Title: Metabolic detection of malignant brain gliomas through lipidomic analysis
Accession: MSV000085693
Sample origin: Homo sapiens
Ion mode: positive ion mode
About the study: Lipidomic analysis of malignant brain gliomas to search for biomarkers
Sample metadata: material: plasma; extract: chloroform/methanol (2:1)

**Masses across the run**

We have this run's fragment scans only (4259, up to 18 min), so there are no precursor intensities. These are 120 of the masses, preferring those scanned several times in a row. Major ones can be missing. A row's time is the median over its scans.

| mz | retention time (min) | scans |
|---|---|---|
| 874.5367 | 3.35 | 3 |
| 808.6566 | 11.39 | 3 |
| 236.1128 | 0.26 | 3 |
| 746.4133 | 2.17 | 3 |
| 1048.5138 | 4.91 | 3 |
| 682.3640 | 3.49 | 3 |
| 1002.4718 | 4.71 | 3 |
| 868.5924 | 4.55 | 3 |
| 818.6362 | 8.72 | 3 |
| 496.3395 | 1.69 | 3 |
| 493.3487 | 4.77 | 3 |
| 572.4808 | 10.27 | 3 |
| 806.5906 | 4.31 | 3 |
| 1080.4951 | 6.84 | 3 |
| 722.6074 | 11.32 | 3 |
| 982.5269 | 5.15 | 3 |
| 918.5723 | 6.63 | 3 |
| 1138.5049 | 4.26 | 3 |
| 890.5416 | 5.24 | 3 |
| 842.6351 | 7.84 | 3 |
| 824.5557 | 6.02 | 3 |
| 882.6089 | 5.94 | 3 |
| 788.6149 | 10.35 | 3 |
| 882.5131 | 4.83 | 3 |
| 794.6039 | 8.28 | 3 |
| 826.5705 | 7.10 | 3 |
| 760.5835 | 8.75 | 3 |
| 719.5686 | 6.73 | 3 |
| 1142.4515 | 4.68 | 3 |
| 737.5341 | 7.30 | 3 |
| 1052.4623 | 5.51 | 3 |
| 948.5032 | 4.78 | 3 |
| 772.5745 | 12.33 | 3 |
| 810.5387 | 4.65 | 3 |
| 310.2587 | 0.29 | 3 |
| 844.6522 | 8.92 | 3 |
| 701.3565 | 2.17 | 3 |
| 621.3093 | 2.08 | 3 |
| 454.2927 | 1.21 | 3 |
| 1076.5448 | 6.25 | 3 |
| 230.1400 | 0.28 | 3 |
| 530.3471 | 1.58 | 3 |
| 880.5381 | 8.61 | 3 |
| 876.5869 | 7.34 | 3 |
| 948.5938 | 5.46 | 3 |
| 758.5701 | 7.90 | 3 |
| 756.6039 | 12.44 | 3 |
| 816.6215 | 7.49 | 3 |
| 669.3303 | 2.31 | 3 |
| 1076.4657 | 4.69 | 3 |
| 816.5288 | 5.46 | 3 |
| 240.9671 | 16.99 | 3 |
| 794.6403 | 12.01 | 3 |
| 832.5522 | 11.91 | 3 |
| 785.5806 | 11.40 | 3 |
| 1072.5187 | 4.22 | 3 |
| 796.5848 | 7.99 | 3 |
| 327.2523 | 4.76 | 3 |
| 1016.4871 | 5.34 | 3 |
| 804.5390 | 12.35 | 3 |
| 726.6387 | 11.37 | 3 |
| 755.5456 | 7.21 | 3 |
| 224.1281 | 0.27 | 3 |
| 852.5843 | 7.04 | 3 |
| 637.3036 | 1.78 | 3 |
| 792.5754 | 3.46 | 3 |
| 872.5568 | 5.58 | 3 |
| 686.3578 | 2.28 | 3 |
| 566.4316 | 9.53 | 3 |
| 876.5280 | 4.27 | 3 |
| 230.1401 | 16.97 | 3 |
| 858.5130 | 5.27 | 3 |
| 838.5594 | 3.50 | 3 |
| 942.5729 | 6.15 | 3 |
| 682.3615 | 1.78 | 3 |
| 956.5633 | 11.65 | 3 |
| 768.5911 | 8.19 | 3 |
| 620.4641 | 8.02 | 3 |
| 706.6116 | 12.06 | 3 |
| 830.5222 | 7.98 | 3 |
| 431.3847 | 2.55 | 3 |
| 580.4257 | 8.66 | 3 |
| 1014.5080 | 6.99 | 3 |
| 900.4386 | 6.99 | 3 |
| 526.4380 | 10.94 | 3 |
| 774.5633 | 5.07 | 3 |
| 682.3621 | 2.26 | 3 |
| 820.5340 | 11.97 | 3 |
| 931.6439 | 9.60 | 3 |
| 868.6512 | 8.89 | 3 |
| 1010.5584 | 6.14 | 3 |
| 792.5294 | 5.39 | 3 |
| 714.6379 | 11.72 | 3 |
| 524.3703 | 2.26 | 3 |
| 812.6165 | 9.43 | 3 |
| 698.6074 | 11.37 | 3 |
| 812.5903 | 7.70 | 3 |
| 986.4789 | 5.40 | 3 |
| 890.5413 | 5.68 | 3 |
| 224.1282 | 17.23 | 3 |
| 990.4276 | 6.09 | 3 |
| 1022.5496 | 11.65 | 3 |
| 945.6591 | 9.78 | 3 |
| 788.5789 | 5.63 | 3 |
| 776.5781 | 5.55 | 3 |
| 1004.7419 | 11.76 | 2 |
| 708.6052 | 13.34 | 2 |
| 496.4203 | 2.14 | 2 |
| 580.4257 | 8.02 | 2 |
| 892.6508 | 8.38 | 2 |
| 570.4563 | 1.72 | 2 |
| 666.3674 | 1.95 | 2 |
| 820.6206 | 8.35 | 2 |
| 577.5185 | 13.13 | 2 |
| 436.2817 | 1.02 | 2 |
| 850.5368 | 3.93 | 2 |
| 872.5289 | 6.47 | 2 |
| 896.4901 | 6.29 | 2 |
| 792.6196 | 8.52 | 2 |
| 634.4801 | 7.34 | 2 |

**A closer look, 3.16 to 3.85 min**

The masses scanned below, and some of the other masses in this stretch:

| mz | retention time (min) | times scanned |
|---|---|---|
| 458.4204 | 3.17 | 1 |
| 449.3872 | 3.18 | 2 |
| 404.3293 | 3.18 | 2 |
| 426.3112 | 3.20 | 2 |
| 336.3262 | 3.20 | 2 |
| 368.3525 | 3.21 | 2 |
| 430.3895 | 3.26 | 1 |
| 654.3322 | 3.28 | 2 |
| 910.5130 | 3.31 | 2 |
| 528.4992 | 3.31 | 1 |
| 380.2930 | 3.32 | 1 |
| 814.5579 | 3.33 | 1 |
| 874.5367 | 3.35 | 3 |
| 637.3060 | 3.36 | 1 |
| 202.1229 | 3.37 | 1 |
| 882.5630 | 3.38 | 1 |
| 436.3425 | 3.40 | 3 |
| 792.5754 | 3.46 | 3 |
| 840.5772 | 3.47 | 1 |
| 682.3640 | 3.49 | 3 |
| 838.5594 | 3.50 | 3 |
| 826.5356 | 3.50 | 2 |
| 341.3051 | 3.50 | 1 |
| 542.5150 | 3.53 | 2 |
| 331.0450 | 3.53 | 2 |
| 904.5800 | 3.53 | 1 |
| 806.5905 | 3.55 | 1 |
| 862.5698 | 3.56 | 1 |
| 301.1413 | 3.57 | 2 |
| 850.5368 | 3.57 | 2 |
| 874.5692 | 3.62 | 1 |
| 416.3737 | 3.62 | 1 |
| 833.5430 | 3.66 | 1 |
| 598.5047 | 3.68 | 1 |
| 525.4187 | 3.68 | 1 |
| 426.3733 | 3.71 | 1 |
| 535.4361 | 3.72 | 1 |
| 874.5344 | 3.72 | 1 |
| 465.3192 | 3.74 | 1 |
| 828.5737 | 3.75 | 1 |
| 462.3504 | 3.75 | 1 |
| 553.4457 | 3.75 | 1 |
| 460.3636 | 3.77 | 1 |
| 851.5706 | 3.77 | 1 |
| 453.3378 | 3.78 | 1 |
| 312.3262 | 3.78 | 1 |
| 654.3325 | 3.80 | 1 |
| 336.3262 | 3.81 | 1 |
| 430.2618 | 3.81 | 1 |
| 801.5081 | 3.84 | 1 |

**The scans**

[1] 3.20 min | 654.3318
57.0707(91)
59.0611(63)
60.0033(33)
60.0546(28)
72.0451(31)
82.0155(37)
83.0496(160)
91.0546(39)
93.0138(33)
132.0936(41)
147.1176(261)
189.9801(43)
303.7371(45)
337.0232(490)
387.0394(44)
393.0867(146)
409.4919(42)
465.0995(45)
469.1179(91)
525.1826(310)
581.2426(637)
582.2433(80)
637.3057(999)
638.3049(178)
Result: Ion formula probably C33H54NO8P2+.
Possible structures for C33H50O8P2 [M+NH4]+ (probability): CC(C)(C)c1ccc(OP2(=O)OCC3(CO2)COP(=O)(Oc2ccc(C(C)(C)C)cc2C(C)(C)C)OC3)c(C(C)(C)C)c1, p=51%; other, p=49%
Fragment ions: 638.3049 C32H50NO8P2+ loss of CH4; 637.3057 C33H51O8P2+ loss of NH3; 581.2426 C29H43O8P2+ loss of C4H11N; 525.1826 C25H35O8P2+; 469.1179 C21H27O8P2+; 393.0867 C15H23O8P2+; 387.0394 C15H17O8P2+; 147.1176 C11H15+; 83.0496 C5H7O+; 57.0707 C4H9+

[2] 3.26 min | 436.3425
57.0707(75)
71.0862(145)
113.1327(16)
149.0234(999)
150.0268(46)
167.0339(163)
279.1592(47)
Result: C26H46NO4+; most likely C26H42O4 as [M+NH4]+. No structure assigned. Likely class: Benzene and substituted derivatives.
Possible structures for C26H42O4 [M+NH4]+ (probability): Dinonyl phthalate, CCCCCCCCCOC(=O)c1ccccc1C(=O)OCCCCCCCCC, p=11%; Octyl decyl phthalate, CCCCCCCCCCOC(=O)c1ccccc1C(=O)OCCCCCCCC, p=5%; 1-O-heptyl 2-O-undecyl benzene-1,2-dicarboxylate, CCCCCCCCCCCOC(=O)c1ccccc1C(=O)OCCCCCCC, p=4%; bis(2-ethylheptyl) benzene-1,2-dicarboxylate, CCCCCC(CC)COC(=O)c1ccccc1C(=O)OCC(CC)CCCCC, p=3%; other, p=77%
Fragment ions: 279.1592 C16H23O4+; 167.0339 C8H7O4+; 149.0234 C8H5O3+; 71.0862 C5H11+; 57.0707 C4H9+

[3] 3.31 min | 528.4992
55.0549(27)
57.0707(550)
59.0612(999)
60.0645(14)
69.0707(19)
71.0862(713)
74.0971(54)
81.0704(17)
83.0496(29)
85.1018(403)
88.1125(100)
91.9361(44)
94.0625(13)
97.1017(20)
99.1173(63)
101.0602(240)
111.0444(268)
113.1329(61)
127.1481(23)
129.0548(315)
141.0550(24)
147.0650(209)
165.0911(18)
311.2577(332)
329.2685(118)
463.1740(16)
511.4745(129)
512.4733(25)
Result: C32H66NO4+; most likely C32H62O4 as [M+NH4]+. No structure assigned. Likely class: Fatty Acyls.
Possible structures for C32H62O4 [M+NH4]+ (probability): bis(11-methyldodecyl) hexanedioate, CC(C)CCCCCCCCCCOC(=O)CCCCC(=O)OCCCCCCCCCCC(C)C, p=16%; ditridecyl hexanedioate, CCCCCCCCCCCCCOC(=O)CCCCC(=O)OCCCCCCCCCCCCC, p=12%; other, p=72%
Fragment ions: 511.4745 C32H63O4+ loss of NH3; 329.2685 C19H37O4+; 147.0650 C6H11O4+; 129.0548 C6H9O3+; 113.1329 C8H17+; 111.0444 C6H7O2+; 101.0602 C5H9O2+; 99.1173 C7H15+; 85.1018 C6H13+; 71.0862 C5H11+; 57.0707 C4H9+

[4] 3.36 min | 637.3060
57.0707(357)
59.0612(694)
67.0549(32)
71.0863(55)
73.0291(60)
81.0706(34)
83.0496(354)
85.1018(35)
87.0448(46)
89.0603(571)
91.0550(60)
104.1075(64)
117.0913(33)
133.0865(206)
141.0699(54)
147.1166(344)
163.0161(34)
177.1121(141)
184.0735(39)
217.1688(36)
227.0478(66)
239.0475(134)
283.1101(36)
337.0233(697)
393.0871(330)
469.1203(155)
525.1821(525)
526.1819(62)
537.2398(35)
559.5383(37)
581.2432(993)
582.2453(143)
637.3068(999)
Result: Ion formula probably C33H51O8P2+.
Fragment ions: 637.3068 C33H51O8P2+ precursor; 581.2432 C29H43O8P2+ loss of C4H8; 525.1821 C25H35O8P2+; 469.1203 C21H27O8P2+; 393.0871 C15H23O8P2+; 239.0475 C11H12O4P+; 227.0478 C10H12O4P+; 147.1166 C11H15+; 141.0699 C11H9+; 91.0550 C7H7+; 87.0448 C4H7O2+; 83.0496 C5H7O+; 73.0291 C3H5O2+; 71.0863 C5H11+; 57.0707 C4H9+

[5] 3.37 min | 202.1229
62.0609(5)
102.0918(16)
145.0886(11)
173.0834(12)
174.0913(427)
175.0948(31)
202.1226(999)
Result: Tentatively 6-ethoxy-2,4-dimethylquinoline, CCOc1ccc2nc(C)cc(C)c2c1 (C13H15NO, [M+H]+).
Possible structures for C13H15NO [M+H]+ (probability): 6-ethoxy-2,4-dimethylquinoline, CCOc1ccc2nc(C)cc(C)c2c1, p=66%; other, p=34%
Fragment ions: 202.1226 C13H16NO+ precursor; 174.0913 C11H12NO+ loss of C2H4

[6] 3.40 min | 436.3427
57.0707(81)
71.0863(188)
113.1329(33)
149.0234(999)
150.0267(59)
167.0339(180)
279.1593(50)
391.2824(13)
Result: C26H46NO4+; most likely C26H42O4 as [M+NH4]+. No structure assigned.
Possible structures for C26H42O4 [M+NH4]+ (probability): Dinonyl phthalate, CCCCCCCCCOC(=O)c1ccccc1C(=O)OCCCCCCCCC, p=11%; Octyl decyl phthalate, CCCCCCCCCCOC(=O)c1ccccc1C(=O)OCCCCCCCC, p=5%; 1-O-heptyl 2-O-undecyl benzene-1,2-dicarboxylate, CCCCCCCCCCCOC(=O)c1ccccc1C(=O)OCCCCCCC, p=4%; bis(2-ethylheptyl) benzene-1,2-dicarboxylate, CCCCCC(CC)COC(=O)c1ccccc1C(=O)OCC(CC)CCCCC, p=3%; other, p=77%
Fragment ions: 279.1593 C16H23O4+; 167.0339 C8H7O4+; 149.0234 C8H5O3+; 71.0863 C5H11+; 57.0707 C4H9+

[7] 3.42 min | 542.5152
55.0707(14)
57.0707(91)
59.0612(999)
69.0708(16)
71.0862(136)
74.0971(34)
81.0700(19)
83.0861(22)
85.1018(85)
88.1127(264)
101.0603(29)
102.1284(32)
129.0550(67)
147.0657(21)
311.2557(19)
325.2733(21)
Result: Ion formula probably C33H68NO4+. This spectrum alone may not be enough to confirm it. Much of the strong signal is not assigned to this ion.

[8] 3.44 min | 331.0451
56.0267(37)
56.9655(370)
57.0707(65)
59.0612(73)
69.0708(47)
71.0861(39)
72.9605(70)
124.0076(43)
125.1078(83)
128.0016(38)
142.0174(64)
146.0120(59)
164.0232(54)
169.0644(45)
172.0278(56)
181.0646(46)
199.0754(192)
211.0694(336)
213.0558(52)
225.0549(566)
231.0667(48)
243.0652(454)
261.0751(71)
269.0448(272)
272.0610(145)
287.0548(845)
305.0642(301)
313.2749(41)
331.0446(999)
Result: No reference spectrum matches. No formula scored well. Neutral losses: CO2 to 287.0548. Fragments with one fitting formula: 125.1078 C7H13N2+, 69.0708 C5H9+, 59.0612 C2H7N2+, 57.0707 C4H9+.

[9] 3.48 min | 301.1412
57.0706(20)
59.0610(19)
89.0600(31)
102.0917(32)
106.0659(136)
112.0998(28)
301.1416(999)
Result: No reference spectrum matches. No formula scored well. Fragments with one fitting formula: 106.0659 C7H8N+, 89.0600 C4H9O2+, 59.0610 C2H7N2+, 57.0706 C4H9+. Often a marker: 89.0600 (polyethylene glycol unit); isomers are possible.

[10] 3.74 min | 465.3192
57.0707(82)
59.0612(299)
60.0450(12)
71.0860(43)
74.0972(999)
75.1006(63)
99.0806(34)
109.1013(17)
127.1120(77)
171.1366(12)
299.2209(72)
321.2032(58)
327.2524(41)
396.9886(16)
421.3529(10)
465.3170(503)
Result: Ion formula probably C25H46NaO6+. Much of the strong signal is not assigned to this ion.

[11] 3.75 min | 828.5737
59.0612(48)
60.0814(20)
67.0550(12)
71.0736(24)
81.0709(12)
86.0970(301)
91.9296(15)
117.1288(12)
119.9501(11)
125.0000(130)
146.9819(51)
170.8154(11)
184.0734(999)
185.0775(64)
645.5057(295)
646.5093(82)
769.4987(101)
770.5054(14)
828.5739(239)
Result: Ion formula probably C43H84NNaO10P+. Likely class: Glycerophospholipids. This ion alone may not settle the call.
Fragment ions: 828.5739 C43H84NNaO10P+ precursor; 769.4987 C40H75NaO10P+ loss of C3H9N; 146.9819 C2H5NaO4P+; 86.0970 C5H12N+

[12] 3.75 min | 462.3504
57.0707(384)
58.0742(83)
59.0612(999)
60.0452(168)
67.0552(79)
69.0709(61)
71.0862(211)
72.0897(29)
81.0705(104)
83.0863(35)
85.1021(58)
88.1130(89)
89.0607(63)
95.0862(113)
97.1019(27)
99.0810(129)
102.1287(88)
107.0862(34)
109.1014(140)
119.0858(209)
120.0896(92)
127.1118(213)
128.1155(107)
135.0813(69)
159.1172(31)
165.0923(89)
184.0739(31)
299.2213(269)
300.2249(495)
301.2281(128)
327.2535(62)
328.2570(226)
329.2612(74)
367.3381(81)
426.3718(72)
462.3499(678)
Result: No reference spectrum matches. No formula scored well. Fragments with one fitting formula: 119.0858 C9H11+, 109.1014 C8H13+, 102.1287 C6H16N+, 95.0862 C7H11+, 89.0607 C4H9O2+, 88.1130 C5H14N+, 85.1021 C6H13+, 81.0705 C6H9+, 71.0862 C5H11+, 69.0709 C5H9+, 67.0552 C5H7+, 60.0452 C2H6NO+, 59.0612 C2H7N2+, 57.0707 C4H9+.

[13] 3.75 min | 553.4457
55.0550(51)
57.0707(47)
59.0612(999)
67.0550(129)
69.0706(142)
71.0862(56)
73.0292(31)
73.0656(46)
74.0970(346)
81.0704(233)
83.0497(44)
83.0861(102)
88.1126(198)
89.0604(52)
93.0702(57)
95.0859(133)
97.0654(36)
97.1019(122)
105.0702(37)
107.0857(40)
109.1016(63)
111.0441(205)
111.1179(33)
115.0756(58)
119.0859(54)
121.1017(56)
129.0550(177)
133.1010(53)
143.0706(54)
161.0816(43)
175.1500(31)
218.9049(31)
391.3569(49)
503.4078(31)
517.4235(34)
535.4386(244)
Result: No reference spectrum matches. Ranked ion formulas (unconfirmed): C34H57N4O2+, score 0.18. Neutral losses: H2O to 535.4386. Fragments with one fitting formula: 121.1017 C9H13+, 119.0859 C9H11+, 109.1016 C8H13+, 97.1019 C7H13+, 95.0859 C7H11+, 93.0702 C7H9+, 89.0604 C4H9O2+, 88.1126 C5H14N+, 83.0861 C6H11+, 81.0704 C6H9+, 74.0970 C4H12N+, 71.0862 C5H11+, 69.0706 C5H9+, 67.0550 C5H7+, 59.0612 C2H7N2+, 55.0550 C4H7+.

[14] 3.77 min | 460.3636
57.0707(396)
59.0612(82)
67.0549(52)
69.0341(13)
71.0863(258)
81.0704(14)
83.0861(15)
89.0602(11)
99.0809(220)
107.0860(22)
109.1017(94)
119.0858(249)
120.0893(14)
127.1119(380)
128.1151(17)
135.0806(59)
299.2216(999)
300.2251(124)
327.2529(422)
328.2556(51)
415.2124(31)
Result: Ion formula probably C25H50NO6+.
Fragment ions: 327.2529 C19H35O4+; 299.2216 C17H31O4+; 135.0806 C9H11O+; 127.1119 C8H15O+; 119.0858 C9H11+; 109.1017 C8H13+; 99.0809 C6H11O+; 71.0863 C5H11+; 67.0549 C5H7+; 57.0707 C4H9+

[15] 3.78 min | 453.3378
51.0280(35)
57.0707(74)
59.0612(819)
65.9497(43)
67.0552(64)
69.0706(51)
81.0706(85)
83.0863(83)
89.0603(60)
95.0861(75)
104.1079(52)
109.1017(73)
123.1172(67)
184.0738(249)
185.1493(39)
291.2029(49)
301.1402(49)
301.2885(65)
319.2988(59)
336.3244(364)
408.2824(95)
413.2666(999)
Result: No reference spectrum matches. No formula scored well. Fragments with one fitting formula: 123.1172 C9H15+, 109.1017 C8H13+, 104.1079 C5H14NO+, 95.0861 C7H11+, 89.0603 C4H9O2+, 83.0863 C6H11+, 81.0706 C6H9+, 69.0706 C5H9+, 67.0552 C5H7+, 59.0612 C2H7N2+, 57.0707 C4H9+.

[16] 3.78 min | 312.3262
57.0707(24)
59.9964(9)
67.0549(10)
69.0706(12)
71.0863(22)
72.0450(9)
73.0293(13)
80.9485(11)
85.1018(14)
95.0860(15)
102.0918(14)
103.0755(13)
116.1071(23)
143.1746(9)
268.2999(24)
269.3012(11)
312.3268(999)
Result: C20H42NO+; most likely C20H41NO as [M+H]+. No structure assigned.
Possible structures for C20H41NO [M+H]+ (probability): Icosanamide, CCCCCCCCCCCCCCCCCCCC(N)=O, p=13%; N,N-dimethyloctadecanamide, CCCCCCCCCCCCCCCCCC(=O)N(C)C, p=4%; other, p=83%
Fragment ions: 312.3268 C20H42NO+ precursor; 268.2999 C18H38N+ loss of C2H4O; 116.1071 C6H14NO+; 102.0918 C5H12NO+; 95.0860 C7H11+; 85.1018 C6H13+; 72.0450 C3H6NO+; 71.0863 C5H11+; 69.0706 C5H9+; 67.0549 C5H7+; 57.0707 C4H9+

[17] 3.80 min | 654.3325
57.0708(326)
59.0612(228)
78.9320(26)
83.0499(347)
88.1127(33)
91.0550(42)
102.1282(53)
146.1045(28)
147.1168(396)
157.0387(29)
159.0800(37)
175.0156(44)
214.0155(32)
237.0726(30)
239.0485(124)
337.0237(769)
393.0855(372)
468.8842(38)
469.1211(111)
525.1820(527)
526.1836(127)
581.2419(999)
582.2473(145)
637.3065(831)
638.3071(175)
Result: Ion formula probably C33H54NO8P2+.
Possible structures for C33H50O8P2 [M+NH4]+ (probability): CC(C)(C)c1ccc(OP2(=O)OCC3(CO2)COP(=O)(Oc2ccc(C(C)(C)C)cc2C(C)(C)C)OC3)c(C(C)(C)C)c1, p=51%; other, p=49%
Fragment ions: 637.3065 C33H51O8P2+ loss of NH3; 581.2419 C29H43O8P2+ loss of C4H11N; 525.1820 C25H35O8P2+; 469.1211 C21H27O8P2+; 393.0855 C15H23O8P2+; 175.0156 C6H8O4P+; 147.1168 C11H15+; 91.0550 C7H7+; 83.0499 C5H7O+; 57.0708 C4H9+

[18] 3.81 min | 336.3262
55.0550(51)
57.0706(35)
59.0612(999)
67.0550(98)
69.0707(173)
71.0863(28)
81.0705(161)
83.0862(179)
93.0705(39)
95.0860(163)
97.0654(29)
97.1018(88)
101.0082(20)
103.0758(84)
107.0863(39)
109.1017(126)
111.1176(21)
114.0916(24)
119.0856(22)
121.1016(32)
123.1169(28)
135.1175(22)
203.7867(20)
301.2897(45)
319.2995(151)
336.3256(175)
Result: Composition C22H42NO+; not identified further. This scan alone may not settle the call.

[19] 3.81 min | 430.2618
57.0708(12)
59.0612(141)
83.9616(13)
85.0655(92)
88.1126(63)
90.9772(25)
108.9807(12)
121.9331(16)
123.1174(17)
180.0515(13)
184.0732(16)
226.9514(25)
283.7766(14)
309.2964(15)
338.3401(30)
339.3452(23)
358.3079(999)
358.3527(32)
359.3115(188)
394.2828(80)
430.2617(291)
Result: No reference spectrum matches. No formula scored well. Fragments with one fitting formula: 88.1126 C5H14N+, 59.0612 C2H7N2+.

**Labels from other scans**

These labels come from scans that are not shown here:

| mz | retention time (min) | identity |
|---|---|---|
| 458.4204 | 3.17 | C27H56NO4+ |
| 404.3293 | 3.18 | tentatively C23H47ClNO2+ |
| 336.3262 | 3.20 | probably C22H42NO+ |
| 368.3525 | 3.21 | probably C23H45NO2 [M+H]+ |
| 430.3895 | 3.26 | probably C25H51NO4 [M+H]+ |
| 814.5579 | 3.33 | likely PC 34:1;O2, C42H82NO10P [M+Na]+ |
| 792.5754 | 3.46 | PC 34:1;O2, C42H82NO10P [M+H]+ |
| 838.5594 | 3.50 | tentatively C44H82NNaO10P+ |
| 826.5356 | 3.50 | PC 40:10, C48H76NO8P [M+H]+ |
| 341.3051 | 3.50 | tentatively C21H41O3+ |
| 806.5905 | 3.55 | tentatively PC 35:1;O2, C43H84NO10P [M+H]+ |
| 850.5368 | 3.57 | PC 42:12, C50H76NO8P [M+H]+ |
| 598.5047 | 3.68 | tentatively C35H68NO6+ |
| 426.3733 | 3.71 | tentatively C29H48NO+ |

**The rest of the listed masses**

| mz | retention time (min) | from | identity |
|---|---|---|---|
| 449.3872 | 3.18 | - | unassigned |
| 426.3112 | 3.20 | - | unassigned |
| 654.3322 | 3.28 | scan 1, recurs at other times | tentatively C33H54NO8P2+ (perhaps background, or a peak's tail) |
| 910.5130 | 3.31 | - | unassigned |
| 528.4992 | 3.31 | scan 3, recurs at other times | probably C32H62O4 [M+NH4]+ (perhaps background, or a peak's tail) |
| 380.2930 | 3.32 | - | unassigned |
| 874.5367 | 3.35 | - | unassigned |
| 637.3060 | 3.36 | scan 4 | tentatively C33H51O8P2+ |
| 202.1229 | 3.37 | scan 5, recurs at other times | tentatively 6-ethoxy-2,4-dimethylquinoline, C13H15NO [M+H]+ (perhaps background, or a peak's tail) |
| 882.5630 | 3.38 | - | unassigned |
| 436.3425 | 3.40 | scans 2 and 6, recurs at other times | probably C26H42O4 [M+NH4]+ (perhaps background, or a peak's tail) |
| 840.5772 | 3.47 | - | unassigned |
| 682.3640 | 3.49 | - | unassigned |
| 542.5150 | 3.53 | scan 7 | tentatively C33H68NO4+ (the spectrum may be mixed) |
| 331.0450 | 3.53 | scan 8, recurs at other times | unassigned (perhaps background, or a peak's tail) |
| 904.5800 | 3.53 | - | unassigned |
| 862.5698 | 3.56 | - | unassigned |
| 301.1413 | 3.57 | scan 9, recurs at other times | unassigned (perhaps background, or a peak's tail) |
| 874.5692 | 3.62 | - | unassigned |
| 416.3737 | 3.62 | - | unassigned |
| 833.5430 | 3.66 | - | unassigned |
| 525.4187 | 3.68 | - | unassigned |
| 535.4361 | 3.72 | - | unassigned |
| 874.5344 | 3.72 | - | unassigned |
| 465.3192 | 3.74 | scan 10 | tentatively C25H46NaO6+ (the spectrum may be mixed) |
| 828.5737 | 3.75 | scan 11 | tentatively C43H84NNaO10P+ |
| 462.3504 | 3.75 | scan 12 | unassigned |
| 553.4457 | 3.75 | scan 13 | unassigned |
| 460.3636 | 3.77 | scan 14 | tentatively C25H50NO6+ |
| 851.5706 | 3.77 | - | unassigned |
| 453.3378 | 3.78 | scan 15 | unassigned |
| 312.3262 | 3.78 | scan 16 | probably C20H41NO [M+H]+ |
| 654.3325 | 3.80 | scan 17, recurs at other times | tentatively C33H54NO8P2+ (perhaps background, or a peak's tail) |
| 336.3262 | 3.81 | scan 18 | probably C22H42NO+ |
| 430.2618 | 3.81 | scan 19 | unassigned |
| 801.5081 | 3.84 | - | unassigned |